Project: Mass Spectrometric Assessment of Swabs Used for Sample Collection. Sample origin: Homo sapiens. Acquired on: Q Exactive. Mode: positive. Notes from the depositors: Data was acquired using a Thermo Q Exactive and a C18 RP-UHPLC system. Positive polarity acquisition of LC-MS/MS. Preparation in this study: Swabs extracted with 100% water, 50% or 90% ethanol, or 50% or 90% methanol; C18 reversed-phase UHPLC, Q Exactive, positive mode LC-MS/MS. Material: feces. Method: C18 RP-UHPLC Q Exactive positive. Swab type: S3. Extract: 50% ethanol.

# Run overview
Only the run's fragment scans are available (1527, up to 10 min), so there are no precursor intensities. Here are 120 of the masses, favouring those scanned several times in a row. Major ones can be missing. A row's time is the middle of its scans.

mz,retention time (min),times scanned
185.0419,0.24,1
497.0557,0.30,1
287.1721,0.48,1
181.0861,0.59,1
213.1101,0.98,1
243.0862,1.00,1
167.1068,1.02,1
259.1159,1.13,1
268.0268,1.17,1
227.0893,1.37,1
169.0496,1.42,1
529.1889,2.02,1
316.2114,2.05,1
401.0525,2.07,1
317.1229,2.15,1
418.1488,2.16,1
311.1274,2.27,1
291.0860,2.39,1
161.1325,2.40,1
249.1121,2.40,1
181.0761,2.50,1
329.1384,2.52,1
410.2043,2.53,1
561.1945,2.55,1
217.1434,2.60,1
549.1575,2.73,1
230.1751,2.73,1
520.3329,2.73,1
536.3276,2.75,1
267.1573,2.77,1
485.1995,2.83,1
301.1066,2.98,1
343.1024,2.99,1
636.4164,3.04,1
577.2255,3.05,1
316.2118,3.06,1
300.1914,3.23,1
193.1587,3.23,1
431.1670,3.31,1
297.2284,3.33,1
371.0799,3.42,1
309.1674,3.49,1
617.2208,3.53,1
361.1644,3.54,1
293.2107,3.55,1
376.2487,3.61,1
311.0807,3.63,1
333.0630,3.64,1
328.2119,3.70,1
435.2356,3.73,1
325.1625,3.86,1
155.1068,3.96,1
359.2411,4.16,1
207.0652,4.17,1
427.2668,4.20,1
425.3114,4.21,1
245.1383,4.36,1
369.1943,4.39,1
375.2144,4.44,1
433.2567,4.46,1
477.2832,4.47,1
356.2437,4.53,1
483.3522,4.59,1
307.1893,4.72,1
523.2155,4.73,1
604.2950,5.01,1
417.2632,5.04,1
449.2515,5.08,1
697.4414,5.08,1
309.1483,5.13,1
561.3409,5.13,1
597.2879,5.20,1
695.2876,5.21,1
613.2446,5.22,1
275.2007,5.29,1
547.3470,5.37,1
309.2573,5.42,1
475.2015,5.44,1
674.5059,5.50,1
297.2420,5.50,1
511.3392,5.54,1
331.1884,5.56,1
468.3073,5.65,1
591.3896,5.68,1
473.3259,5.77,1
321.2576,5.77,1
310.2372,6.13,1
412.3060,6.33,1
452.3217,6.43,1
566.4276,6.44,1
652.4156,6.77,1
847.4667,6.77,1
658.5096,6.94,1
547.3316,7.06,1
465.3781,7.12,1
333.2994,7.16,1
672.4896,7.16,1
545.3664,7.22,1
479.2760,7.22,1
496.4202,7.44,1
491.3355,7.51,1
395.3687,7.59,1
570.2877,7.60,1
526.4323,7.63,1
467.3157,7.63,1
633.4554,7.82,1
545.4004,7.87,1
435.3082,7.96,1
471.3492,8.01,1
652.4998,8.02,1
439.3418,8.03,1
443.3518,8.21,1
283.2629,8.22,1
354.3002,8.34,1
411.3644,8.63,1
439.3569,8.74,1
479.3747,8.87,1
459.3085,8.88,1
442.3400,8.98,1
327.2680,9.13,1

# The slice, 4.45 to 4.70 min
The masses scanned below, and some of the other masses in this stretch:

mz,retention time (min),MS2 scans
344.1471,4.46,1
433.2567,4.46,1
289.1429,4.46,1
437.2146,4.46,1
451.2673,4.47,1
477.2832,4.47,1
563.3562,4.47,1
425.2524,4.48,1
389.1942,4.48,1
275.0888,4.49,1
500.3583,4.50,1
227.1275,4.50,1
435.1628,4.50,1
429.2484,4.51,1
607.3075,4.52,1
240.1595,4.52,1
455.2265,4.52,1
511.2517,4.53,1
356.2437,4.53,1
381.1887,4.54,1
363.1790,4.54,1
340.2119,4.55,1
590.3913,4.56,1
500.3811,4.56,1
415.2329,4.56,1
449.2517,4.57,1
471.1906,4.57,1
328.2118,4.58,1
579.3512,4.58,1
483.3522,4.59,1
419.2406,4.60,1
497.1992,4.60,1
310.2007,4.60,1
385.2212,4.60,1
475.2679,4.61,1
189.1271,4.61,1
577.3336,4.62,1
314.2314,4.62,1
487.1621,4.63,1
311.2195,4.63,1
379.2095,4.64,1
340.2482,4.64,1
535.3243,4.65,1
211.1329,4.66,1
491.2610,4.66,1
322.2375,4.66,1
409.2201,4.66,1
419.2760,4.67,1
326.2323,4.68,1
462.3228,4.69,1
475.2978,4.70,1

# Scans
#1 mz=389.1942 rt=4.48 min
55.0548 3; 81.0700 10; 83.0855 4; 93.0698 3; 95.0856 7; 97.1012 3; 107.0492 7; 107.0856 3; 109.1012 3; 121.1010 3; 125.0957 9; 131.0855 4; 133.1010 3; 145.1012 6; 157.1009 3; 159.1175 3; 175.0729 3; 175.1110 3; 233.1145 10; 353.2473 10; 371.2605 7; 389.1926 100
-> By mass alone: 159.1175 C12H15+, 157.1009 C12H13+, 145.1012 C11H13+, 133.1010 C10H13+, 131.0855 C10H11+, 121.1010 C9H13+, 109.1012 C8H13+, 107.0856 C8H11+, 107.0492 C7H7O+, 97.1012 C7H13+, 95.0856 C7H11+, 93.0698 C7H9+, 83.0855 C6H11+, 81.0700 C6H9+, 55.0548 C4H7+. No formula scored well. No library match.

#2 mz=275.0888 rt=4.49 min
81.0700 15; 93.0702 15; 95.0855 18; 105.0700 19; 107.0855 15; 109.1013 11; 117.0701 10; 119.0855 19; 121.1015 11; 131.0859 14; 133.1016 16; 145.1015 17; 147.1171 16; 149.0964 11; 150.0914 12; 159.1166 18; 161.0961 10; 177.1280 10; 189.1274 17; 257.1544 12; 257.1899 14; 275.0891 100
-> C13H16NaO5+; most likely C13H16O5 as [M+Na]+. No structure assigned. Confidence 0.85.
Annotated peaks: 275.0891: C13H16NaO5+ precursor; 161.0961: C11H13O+ loss of C2H3NaO4; 149.0964: C10H13O+ loss of C3H3NaO4; 147.1171: C11H15+ loss of C2HNaO5; 145.1015: C11H13+ loss of C2H3NaO5; 133.1016: C10H13+ loss of C3H3NaO5; 131.0859: C10H11+ loss of C3H5NaO5; 121.1015: C9H13+ loss of C4H3NaO5; 119.0855: C9H11+ loss of C4H5NaO5; 117.0701: C9H9+ loss of C4H7NaO5; 109.1013: C8H13+ loss of C5H3NaO5; 107.0855: C8H11+ loss of C5H5NaO5; 105.0700: C8H9+ loss of C5H7NaO5; 95.0855: C7H11+ loss of C6H5NaO5; 93.0702: C7H9+ loss of C6H7NaO5; 81.0700: C6H9+ loss of C7H7NaO5

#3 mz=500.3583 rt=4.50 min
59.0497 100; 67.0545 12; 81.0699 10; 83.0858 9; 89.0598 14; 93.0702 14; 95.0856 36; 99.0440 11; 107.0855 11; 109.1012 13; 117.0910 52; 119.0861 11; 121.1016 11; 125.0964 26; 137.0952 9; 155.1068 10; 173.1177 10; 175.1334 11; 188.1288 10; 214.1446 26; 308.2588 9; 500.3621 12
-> The ion is C27H50NO7+. Confidence 0.91.
Annotated peaks: 500.3621: C27H50NO7+ precursor; 308.2588: C19H34NO2+ loss of C8H16O5; 214.1446: C11H20NO3+; 188.1288: C9H18NO3+; 175.1334: C9H19O3+; 173.1177: C9H17O3+; 155.1068: C9H15O2+; 125.0964: C8H13O+; 121.1016: C9H13+; 119.0861: C9H11+; 117.0910: C6H13O2+; 109.1012: C8H13+; 107.0855: C8H11+; 99.0440: C5H7O2+; 95.0856: C7H11+; 93.0702: C7H9+; 83.0858: C6H11+; 81.0699: C6H9+; 67.0545: C5H7+; 59.0497: C3H7O+

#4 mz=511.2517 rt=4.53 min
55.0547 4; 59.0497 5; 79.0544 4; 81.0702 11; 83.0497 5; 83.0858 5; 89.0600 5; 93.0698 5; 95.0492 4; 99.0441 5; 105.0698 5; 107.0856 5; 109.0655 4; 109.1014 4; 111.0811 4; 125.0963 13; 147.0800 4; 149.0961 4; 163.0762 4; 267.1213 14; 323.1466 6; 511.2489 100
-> By mass alone: 149.0961 C10H13O+, 125.0963 C8H13O+, 111.0811 C7H11O+, 109.1014 C8H13+, 109.0655 C7H9O+, 107.0856 C8H11+, 105.0698 C8H9+, 99.0441 C5H7O2+, 95.0492 C6H7O+, 93.0698 C7H9+, 89.0600 C4H9O2+, 83.0858 C6H11+, 83.0497 C5H7O+, 81.0702 C6H9+, 79.0544 C6H7+, 59.0497 C3H7O+, 55.0547 C4H7+. Commonly read as 89.0600 (polyethylene glycol unit), though other structures fit. No formula scored well. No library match.

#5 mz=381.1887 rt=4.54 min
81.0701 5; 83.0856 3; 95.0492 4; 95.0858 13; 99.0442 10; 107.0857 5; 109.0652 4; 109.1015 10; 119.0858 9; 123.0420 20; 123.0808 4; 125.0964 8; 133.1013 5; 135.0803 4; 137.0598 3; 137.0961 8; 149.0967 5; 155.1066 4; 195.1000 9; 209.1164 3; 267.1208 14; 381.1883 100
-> By mass alone: 155.1066 C9H15O2+, 149.0967 C10H13O+, 137.0961 C9H13O+, 135.0803 C9H11O+, 133.1013 C10H13+, 125.0964 C8H13O+, 123.0808 C8H11O+, 119.0858 C9H11+, 109.1015 C8H13+, 109.0652 C7H9O+, 107.0857 C8H11+, 99.0442 C5H7O2+, 95.0858 C7H11+, 95.0492 C6H7O+, 83.0856 C6H11+, 81.0701 C6H9+. No formula scored well. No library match.

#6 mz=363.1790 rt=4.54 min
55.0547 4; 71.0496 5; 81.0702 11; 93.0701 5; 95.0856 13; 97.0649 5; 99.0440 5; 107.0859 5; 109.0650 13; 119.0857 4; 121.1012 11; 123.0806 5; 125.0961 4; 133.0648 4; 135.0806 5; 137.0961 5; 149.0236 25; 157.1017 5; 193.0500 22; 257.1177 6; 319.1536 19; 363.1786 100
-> Tentative composition C20H27O6+. Confidence 0.57.
Annotated peaks: 363.1786: C20H27O6+ precursor; 319.1536: C18H23O5+ loss of C2H4O; 257.1177: C16H17O3+ loss of C4H10O3; 193.0500: C10H9O4+ loss of C10H18O2; 157.1017: C12H13+; 149.0236: C8H5O3+; 137.0961: C9H13O+; 135.0806: C9H11O+; 133.0648: C9H9O+; 125.0961: C8H13O+; 123.0806: C8H11O+; 121.1012: C9H13+; 119.0857: C9H11+; 109.0650: C7H9O+; 107.0859: C8H11+; 99.0440: C5H7O2+; 97.0649: C6H9O+; 95.0856: C7H11+; 93.0701: C7H9+; 81.0702: C6H9+; 71.0496: C4H7O+; 55.0547: C4H7+

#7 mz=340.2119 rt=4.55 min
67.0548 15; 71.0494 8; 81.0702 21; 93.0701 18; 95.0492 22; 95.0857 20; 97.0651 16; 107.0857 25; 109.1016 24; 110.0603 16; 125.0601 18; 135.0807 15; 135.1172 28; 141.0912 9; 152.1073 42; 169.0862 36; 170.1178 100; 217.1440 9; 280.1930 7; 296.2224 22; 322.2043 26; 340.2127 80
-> Tentative composition C18H30NO5+. Confidence 0.82.
Annotated peaks: 340.2127: C18H30NO5+ precursor; 296.2224: C17H30NO3+ loss of CO2; 217.1440: C11H21O4+ loss of C7H9NO; 170.1178: C9H16NO2+ loss of C9H14O3; 169.0862: C9H13O3+ loss of C9H17NO2; 152.1073: C9H14NO+ loss of C9H16O4; 141.0912: C8H13O2+ loss of C10H17NO3; 135.1172: C10H15+; 135.0807: C9H11O+; 125.0601: C7H9O2+; 110.0603: C6H8NO+; 109.1016: C8H13+; 107.0857: C8H11+; 97.0651: C6H9O+; 95.0857: C7H11+; 95.0492: C6H7O+; 93.0701: C7H9+; 81.0702: C6H9+; 71.0494: C4H7O+; 67.0548: C5H7+

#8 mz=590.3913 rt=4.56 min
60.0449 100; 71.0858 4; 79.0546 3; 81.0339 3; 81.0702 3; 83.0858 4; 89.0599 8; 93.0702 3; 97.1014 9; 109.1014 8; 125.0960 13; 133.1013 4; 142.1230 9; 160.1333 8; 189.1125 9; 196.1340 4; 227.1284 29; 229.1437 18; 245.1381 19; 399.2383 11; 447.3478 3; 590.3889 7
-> By mass alone: 160.1333 C8H18NO2+, 142.1230 C8H16NO+, 125.0960 C8H13O+, 109.1014 C8H13+, 97.1014 C7H13+, 89.0599 C4H9O2+, 60.0449 C2H6NO+. Ranked ion formulas (unconfirmed): C30H56NO10+ 0.25. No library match.

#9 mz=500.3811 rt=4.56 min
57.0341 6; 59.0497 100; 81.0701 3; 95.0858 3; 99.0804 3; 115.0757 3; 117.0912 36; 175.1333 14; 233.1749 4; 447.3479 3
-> [M+NH4]+ of C24H50O9, probably PPG (8), CC(O)COC(C)COC(C)COC(C)COC(C)COC(C)COC(C)COC(C)CO. Confidence 0.72.
Annotated peaks: 233.1749: C12H25O4+; 175.1333: C9H19O3+; 117.0912: C6H13O2+; 59.0497: C3H7O+; 57.0341: C3H5O+
Possible structures for C24H50O9 [M+NH4]+ (probability): PPG (8), CC(O)COC(C)COC(C)COC(C)COC(C)COC(C)COC(C)COC(C)CO (0.72); CC(O)COC(C)COC(C)COC(C)COCC(C)OCC(C)OCC(C)OCC(C)O (0.06); none of these (0.22)

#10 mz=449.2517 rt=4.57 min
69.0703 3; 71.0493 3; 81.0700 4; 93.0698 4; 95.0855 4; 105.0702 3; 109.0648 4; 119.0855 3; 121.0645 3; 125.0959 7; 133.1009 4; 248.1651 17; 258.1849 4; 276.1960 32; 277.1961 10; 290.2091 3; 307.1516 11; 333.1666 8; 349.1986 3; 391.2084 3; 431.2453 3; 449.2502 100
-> C23H38NaO7+; most likely C23H38O7 as [M+Na]+. No structure assigned. This scan alone may not settle the call. Confidence 0.70.
Annotated peaks: 449.2502: C23H38NaO7+ precursor; 391.2084: C20H32NaO6+ loss of C3H6O; 349.1986: C18H30NaO5+ loss of C5H8O2; 333.1666: C17H26NaO5+ loss of C6H12O2; 307.1516: C15H24NaO5+ loss of C8H14O2; 277.1961: C21H25+; 133.1009: C10H13+; 125.0959: C8H13O+; 121.0645: C8H9O+; 119.0855: C9H11+; 109.0648: C7H9O+; 105.0702: C8H9+; 95.0855: C7H11+; 93.0698: C7H9+; 81.0700: C6H9+; 71.0493: C4H7O+; 69.0703: C5H9+

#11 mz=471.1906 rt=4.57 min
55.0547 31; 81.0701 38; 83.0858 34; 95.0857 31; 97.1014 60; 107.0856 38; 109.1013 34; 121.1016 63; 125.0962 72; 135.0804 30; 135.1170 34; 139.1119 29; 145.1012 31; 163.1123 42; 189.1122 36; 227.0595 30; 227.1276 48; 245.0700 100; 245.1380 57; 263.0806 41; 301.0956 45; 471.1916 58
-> By mass alone: 163.1123 C11H15O+, 145.1012 C11H13+, 139.1119 C9H15O+, 135.1170 C10H15+, 135.0804 C9H11O+, 125.0962 C8H13O+, 121.1016 C9H13+, 109.1013 C8H13+, 107.0856 C8H11+, 97.1014 C7H13+, 95.0857 C7H11+, 83.0858 C6H11+, 81.0701 C6H9+, 55.0547 C4H7+. Ranked ion formulas (unconfirmed): C19H37O9P2+ 0.23. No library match.

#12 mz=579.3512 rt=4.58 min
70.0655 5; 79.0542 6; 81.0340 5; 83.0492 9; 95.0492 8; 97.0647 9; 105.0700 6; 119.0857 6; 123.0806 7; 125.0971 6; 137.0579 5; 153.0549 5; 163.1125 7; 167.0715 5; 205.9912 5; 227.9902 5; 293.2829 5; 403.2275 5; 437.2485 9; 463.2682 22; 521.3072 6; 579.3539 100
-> By mass alone: 163.1125 C11H15O+, 153.0549 C8H9O3+, 123.0806 C8H11O+, 119.0857 C9H11+, 105.0700 C8H9+, 97.0647 C6H9O+, 95.0492 C6H7O+, 83.0492 C5H7O+, 81.0340 C5H5O+, 79.0542 C6H7+, 70.0655 C4H8N+. Commonly read as 70.0655 (proline immonium), though other structures fit. No formula scored well. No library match.

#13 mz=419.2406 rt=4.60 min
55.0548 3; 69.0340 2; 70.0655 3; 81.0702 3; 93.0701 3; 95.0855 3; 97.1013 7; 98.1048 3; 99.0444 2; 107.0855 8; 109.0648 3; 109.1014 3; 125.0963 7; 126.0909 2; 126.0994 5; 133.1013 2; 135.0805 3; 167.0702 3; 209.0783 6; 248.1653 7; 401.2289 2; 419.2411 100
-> By mass alone: 135.0805 C9H11O+, 133.1013 C10H13+, 125.0963 C8H13O+, 109.1014 C8H13+, 109.0648 C7H9O+, 107.0855 C8H11+, 99.0444 C5H7O2+, 97.1013 C7H13+, 95.0855 C7H11+, 93.0701 C7H9+, 81.0702 C6H9+, 70.0655 C4H8N+, 69.0340 C4H5O+, 55.0548 C4H7+. Commonly read as 70.0655 (proline immonium), though other structures fit. No formula scored well. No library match.

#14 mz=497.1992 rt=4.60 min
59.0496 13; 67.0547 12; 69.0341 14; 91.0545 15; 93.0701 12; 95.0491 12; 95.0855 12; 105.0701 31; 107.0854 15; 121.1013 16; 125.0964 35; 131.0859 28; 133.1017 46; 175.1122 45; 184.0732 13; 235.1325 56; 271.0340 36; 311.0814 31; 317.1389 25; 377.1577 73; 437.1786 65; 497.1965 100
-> Mass differences fit C2H4O2 to 437.1786. By mass alone: 133.1017 C10H13+, 131.0859 C10H11+, 125.0964 C8H13O+, 121.1013 C9H13+, 107.0854 C8H11+, 105.0701 C8H9+, 95.0855 C7H11+, 95.0491 C6H7O+, 93.0701 C7H9+, 91.0545 C7H7+, 69.0341 C4H5O+, 67.0547 C5H7+, 59.0496 C3H7O+. Commonly read as 91.0545 (benzyl or tropylium), though other structures fit. No formula scored well. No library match.

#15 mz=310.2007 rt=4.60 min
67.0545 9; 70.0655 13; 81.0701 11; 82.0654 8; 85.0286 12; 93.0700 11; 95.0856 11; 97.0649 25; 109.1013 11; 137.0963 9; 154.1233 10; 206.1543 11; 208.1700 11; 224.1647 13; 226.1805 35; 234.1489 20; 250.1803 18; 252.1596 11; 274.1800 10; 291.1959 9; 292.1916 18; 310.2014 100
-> Tentative composition C17H28NO4+. Another ion of the same compound would help confirm this. Confidence 0.69.
Annotated peaks: 310.2014: C17H28NO4+ precursor; 292.1916: C17H26NO3+ loss of H2O; 274.1800: C17H24NO2+ loss of 2 H2O; 252.1596: C14H22NO3+ loss of C3H6O; 250.1803: C15H24NO2+ loss of C2H4O2; 234.1489: C14H20NO2+ loss of C3H8O2; 226.1805: C13H24NO2+ loss of C4H4O2; 224.1647: C13H22NO2+ loss of C4H6O2; 208.1700: C13H22NO+ loss of C4H6O3; 206.1543: C13H20NO+ loss of C4H8O3; 154.1233: C9H16NO+ loss of C8H12O3; 137.0963: C9H13O+ loss of C8H15NO3; 109.1013: C8H13+; 97.0649: C6H9O+; 95.0856: C7H11+; 93.0700: C7H9+; 85.0286: C4H5O2+; 81.0701: C6H9+; 67.0545: C5H7+

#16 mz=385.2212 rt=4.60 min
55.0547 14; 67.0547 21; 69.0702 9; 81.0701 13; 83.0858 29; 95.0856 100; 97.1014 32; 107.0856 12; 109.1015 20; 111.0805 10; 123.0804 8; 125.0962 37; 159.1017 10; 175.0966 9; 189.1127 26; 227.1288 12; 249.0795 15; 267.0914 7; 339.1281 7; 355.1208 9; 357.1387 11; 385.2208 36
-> Tentative composition C20H33O7+. This scan alone may not settle the call. Confidence 0.68.
Annotated peaks: 385.2208: C20H33O7+ precursor; 227.1288: C12H19O4+ loss of C8H14O3; 189.1127: C9H17O4+ loss of C11H16O3; 175.0966: C8H15O4+; 159.1017: C8H15O3+; 125.0962: C8H13O+; 123.0804: C8H11O+; 111.0805: C7H11O+; 109.1015: C8H13+; 107.0856: C8H11+; 97.1014: C7H13+; 95.0856: C7H11+; 83.0858: C6H11+; 81.0701: C6H9+; 69.0702: C5H9+; 67.0547: C5H7+; 55.0547: C4H7+

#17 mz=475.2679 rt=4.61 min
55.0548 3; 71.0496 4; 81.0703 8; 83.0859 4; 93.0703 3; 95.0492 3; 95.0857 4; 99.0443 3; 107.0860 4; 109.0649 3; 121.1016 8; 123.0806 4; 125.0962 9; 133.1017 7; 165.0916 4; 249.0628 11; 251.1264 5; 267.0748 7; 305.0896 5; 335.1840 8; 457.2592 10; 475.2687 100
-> Mass differences fit H2O to 457.2592. By mass alone: 165.0916 C10H13O2+, 133.1017 C10H13+, 125.0962 C8H13O+, 123.0806 C8H11O+, 121.1016 C9H13+, 109.0649 C7H9O+, 107.0860 C8H11+, 99.0443 C5H7O2+, 95.0857 C7H11+, 95.0492 C6H7O+, 93.0703 C7H9+, 83.0859 C6H11+, 81.0703 C6H9+, 71.0496 C4H7O+, 55.0548 C4H7+. Ranked ion formulas (unconfirmed): C26H36N4NaO3+ 0.09. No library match.

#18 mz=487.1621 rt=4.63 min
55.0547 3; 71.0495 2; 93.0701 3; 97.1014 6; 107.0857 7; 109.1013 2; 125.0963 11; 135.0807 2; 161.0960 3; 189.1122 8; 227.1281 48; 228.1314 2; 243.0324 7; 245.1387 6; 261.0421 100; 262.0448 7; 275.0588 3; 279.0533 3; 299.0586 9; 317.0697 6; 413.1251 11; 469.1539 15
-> By mass alone: 125.0963 C8H13O+, 107.0857 C8H11+, 97.1014 C7H13+. Ranked ion formulas (unconfirmed): C22H31O10S+ 0.35. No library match.

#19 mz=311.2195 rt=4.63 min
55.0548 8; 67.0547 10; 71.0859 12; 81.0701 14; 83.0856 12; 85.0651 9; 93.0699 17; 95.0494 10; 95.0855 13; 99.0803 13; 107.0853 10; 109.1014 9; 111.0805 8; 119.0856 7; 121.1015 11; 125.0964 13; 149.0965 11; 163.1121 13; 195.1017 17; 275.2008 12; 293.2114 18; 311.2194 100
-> By mass alone: 111.0805 C7H11O+, 109.1014 C8H13+, 107.0853 C8H11+, 99.0803 C6H11O+, 95.0855 C7H11+, 95.0494 C6H7O+, 93.0699 C7H9+, 85.0651 C5H9O+, 83.0856 C6H11+, 81.0701 C6H9+, 71.0859 C5H11+, 67.0547 C5H7+, 55.0548 C4H7+. No formula scored well. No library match.

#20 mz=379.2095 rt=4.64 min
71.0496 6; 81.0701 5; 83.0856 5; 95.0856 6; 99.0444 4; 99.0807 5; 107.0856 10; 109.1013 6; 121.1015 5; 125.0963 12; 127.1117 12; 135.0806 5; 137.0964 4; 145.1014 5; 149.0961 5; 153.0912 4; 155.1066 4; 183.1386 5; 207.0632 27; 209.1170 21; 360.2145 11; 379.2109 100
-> Tentative composition C21H31O6+. This scan alone may not settle the call. Confidence 0.52.
Annotated peaks: 379.2109: C21H31O6+ precursor; 209.1170: C12H17O3+ loss of C9H14O3; 183.1386: C11H19O2+ loss of C10H12O4; 155.1066: C9H15O2+; 153.0912: C9H13O2+; 149.0961: C10H13O+; 145.1014: C11H13+; 137.0964: C9H13O+; 135.0806: C9H11O+; 127.1117: C8H15O+; 125.0963: C8H13O+; 121.1015: C9H13+; 109.1013: C8H13+; 107.0856: C8H11+; 99.0807: C6H11O+; 99.0444: C5H7O2+; 95.0856: C7H11+; 83.0856: C6H11+; 81.0701: C6H9+; 71.0496: C4H7O+

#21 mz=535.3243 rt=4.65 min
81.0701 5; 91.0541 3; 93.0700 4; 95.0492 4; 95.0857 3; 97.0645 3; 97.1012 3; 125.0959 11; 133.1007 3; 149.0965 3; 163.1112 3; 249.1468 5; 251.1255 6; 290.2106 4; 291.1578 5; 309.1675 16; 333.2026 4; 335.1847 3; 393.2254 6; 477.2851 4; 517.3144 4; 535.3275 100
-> Tentative composition C28H48NaO8+. This scan alone may not settle the call. Confidence 0.73.
Annotated peaks: 535.3275: C28H48NaO8+ precursor; 517.3144: C28H46NaO7+ loss of H2O; 393.2254: C20H34NaO6+ loss of C8H14O2; 333.2026: C18H30NaO4+; 309.1675: C15H26NaO5+; 291.1578: C15H24NaO4+; 251.1255: C12H20NaO4+; 249.1468: C13H22NaO3+; 163.1112: C11H15O+; 149.0965: C10H13O+; 133.1007: C10H13+; 125.0959: C8H13O+; 97.1012: C7H13+; 97.0645: C6H9O+; 95.0857: C7H11+; 95.0492: C6H7O+; 93.0700: C7H9+; 91.0541: C7H7+; 81.0701: C6H9+

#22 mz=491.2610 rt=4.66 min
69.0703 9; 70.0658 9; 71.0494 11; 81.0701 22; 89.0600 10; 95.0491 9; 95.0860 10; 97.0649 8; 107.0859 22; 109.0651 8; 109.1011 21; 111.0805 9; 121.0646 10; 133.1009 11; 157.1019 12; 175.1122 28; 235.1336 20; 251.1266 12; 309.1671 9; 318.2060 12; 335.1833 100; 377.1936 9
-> By mass alone: 157.1019 C12H13+, 133.1009 C10H13+, 111.0805 C7H11O+, 109.1011 C8H13+, 109.0651 C7H9O+, 107.0859 C8H11+, 97.0649 C6H9O+, 95.0860 C7H11+, 95.0491 C6H7O+, 89.0600 C4H9O2+, 81.0701 C6H9+, 71.0494 C4H7O+, 70.0658 C4H8N+, 69.0703 C5H9+. Ranked ion formulas (unconfirmed): C25H40NaO8+ 0.17. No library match.

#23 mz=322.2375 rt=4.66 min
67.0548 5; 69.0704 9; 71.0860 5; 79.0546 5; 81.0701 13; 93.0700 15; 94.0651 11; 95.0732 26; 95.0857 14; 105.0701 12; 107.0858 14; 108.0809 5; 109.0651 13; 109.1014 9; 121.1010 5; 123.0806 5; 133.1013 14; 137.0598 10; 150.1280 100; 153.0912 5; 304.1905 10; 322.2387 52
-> Tentative composition C19H32NO3+. Confidence 0.88.
Annotated peaks: 322.2387: C19H32NO3+ precursor; 153.0912: C9H13O2+ loss of C10H19NO; 150.1280: C10H16N+ loss of C9H16O3; 137.0598: C8H9O2+ loss of C11H23NO; 133.1013: C10H13+ loss of C9H19NO3; 123.0806: C8H11O+ loss of C11H21NO2; 121.1010: C9H13+; 109.1014: C8H13+; 109.0651: C7H9O+; 108.0809: C7H10N+; 107.0858: C8H11+; 105.0701: C8H9+; 95.0857: C7H11+; 94.0651: C6H8N+; 93.0700: C7H9+; 81.0701: C6H9+; 79.0546: C6H7+; 71.0860: C5H11+; 69.0704: C5H9+; 67.0548: C5H7+

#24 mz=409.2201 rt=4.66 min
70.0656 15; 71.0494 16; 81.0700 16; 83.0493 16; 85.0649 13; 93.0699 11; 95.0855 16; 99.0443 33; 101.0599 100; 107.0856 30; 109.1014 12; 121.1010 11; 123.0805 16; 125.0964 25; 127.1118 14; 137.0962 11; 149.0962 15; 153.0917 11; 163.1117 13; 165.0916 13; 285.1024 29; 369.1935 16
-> By mass alone: 165.0916 C10H13O2+, 163.1117 C11H15O+, 153.0917 C9H13O2+, 149.0962 C10H13O+, 137.0962 C9H13O+, 127.1118 C8H15O+, 125.0964 C8H13O+, 123.0805 C8H11O+, 121.1010 C9H13+, 109.1014 C8H13+, 107.0856 C8H11+, 101.0599 C5H9O2+, 99.0443 C5H7O2+, 95.0855 C7H11+, 93.0699 C7H9+, 85.0649 C5H9O+, 83.0493 C5H7O+, 81.0700 C6H9+, 71.0494 C4H7O+, 70.0656 C4H8N+. No formula scored well. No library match.

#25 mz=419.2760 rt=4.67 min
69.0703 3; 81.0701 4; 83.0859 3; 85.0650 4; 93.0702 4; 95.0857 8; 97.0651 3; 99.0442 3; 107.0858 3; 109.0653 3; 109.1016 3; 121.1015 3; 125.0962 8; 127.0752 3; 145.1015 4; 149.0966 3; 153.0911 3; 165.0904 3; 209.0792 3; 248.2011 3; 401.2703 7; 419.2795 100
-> By mass alone: 149.0966 C10H13O+, 145.1015 C11H13+, 125.0962 C8H13O+, 121.1015 C9H13+, 109.1016 C8H13+, 109.0653 C7H9O+, 107.0858 C8H11+, 99.0442 C5H7O2+, 97.0651 C6H9O+, 95.0857 C7H11+, 93.0702 C7H9+, 85.0650 C5H9O+, 83.0859 C6H11+, 81.0701 C6H9+, 69.0703 C5H9+. No formula scored well. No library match.

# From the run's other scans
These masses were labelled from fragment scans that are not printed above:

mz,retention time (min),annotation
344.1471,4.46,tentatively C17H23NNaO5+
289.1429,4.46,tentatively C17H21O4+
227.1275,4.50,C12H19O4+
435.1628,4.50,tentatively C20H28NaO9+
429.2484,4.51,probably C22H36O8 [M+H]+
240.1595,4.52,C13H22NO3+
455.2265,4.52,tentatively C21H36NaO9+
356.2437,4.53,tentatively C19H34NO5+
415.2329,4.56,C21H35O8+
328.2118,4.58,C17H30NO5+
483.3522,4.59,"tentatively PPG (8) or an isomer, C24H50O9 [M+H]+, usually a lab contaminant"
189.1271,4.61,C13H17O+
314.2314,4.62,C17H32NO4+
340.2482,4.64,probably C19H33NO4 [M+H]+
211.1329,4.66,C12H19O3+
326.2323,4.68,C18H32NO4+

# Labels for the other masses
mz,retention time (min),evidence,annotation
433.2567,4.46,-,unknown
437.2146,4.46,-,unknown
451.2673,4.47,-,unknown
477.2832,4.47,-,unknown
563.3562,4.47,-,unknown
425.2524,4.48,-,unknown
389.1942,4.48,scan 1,unknown
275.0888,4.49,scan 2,probably C13H16O5 [M+Na]+
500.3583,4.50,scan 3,C27H50NO7+
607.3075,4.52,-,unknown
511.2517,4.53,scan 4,unknown
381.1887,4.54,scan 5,unknown
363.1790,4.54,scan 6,tentatively C20H27O6+
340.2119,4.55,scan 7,tentatively C18H30NO5+
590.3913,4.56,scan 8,unknown
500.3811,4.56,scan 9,"likely PPG (8), C24H50O9 [M+NH4]+, usually a lab contaminant"
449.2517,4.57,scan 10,probably C23H38O7 [M+Na]+
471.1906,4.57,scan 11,unknown
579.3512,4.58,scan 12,unknown
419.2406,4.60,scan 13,unknown
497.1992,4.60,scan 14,unknown
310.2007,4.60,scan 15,tentatively C17H28NO4+
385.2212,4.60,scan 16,tentatively C20H33O7+
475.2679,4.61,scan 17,unknown
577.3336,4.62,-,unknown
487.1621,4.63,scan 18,unknown
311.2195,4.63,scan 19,unknown
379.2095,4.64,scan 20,tentatively C21H31O6+
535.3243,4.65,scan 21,tentatively C28H48NaO8+
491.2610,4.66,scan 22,unknown
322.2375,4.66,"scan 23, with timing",probably [M+H-H2O]+ of the molecule that gives 340.2482 (C19H33NO4)
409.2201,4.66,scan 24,unknown
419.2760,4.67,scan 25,unknown
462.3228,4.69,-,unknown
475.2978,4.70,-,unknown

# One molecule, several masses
- At 4.64 min, 2 masses probably come from one molecule, C19H33NO4: 340.2482 [M+H]+ and 322.2375 [M+H-H2O]+.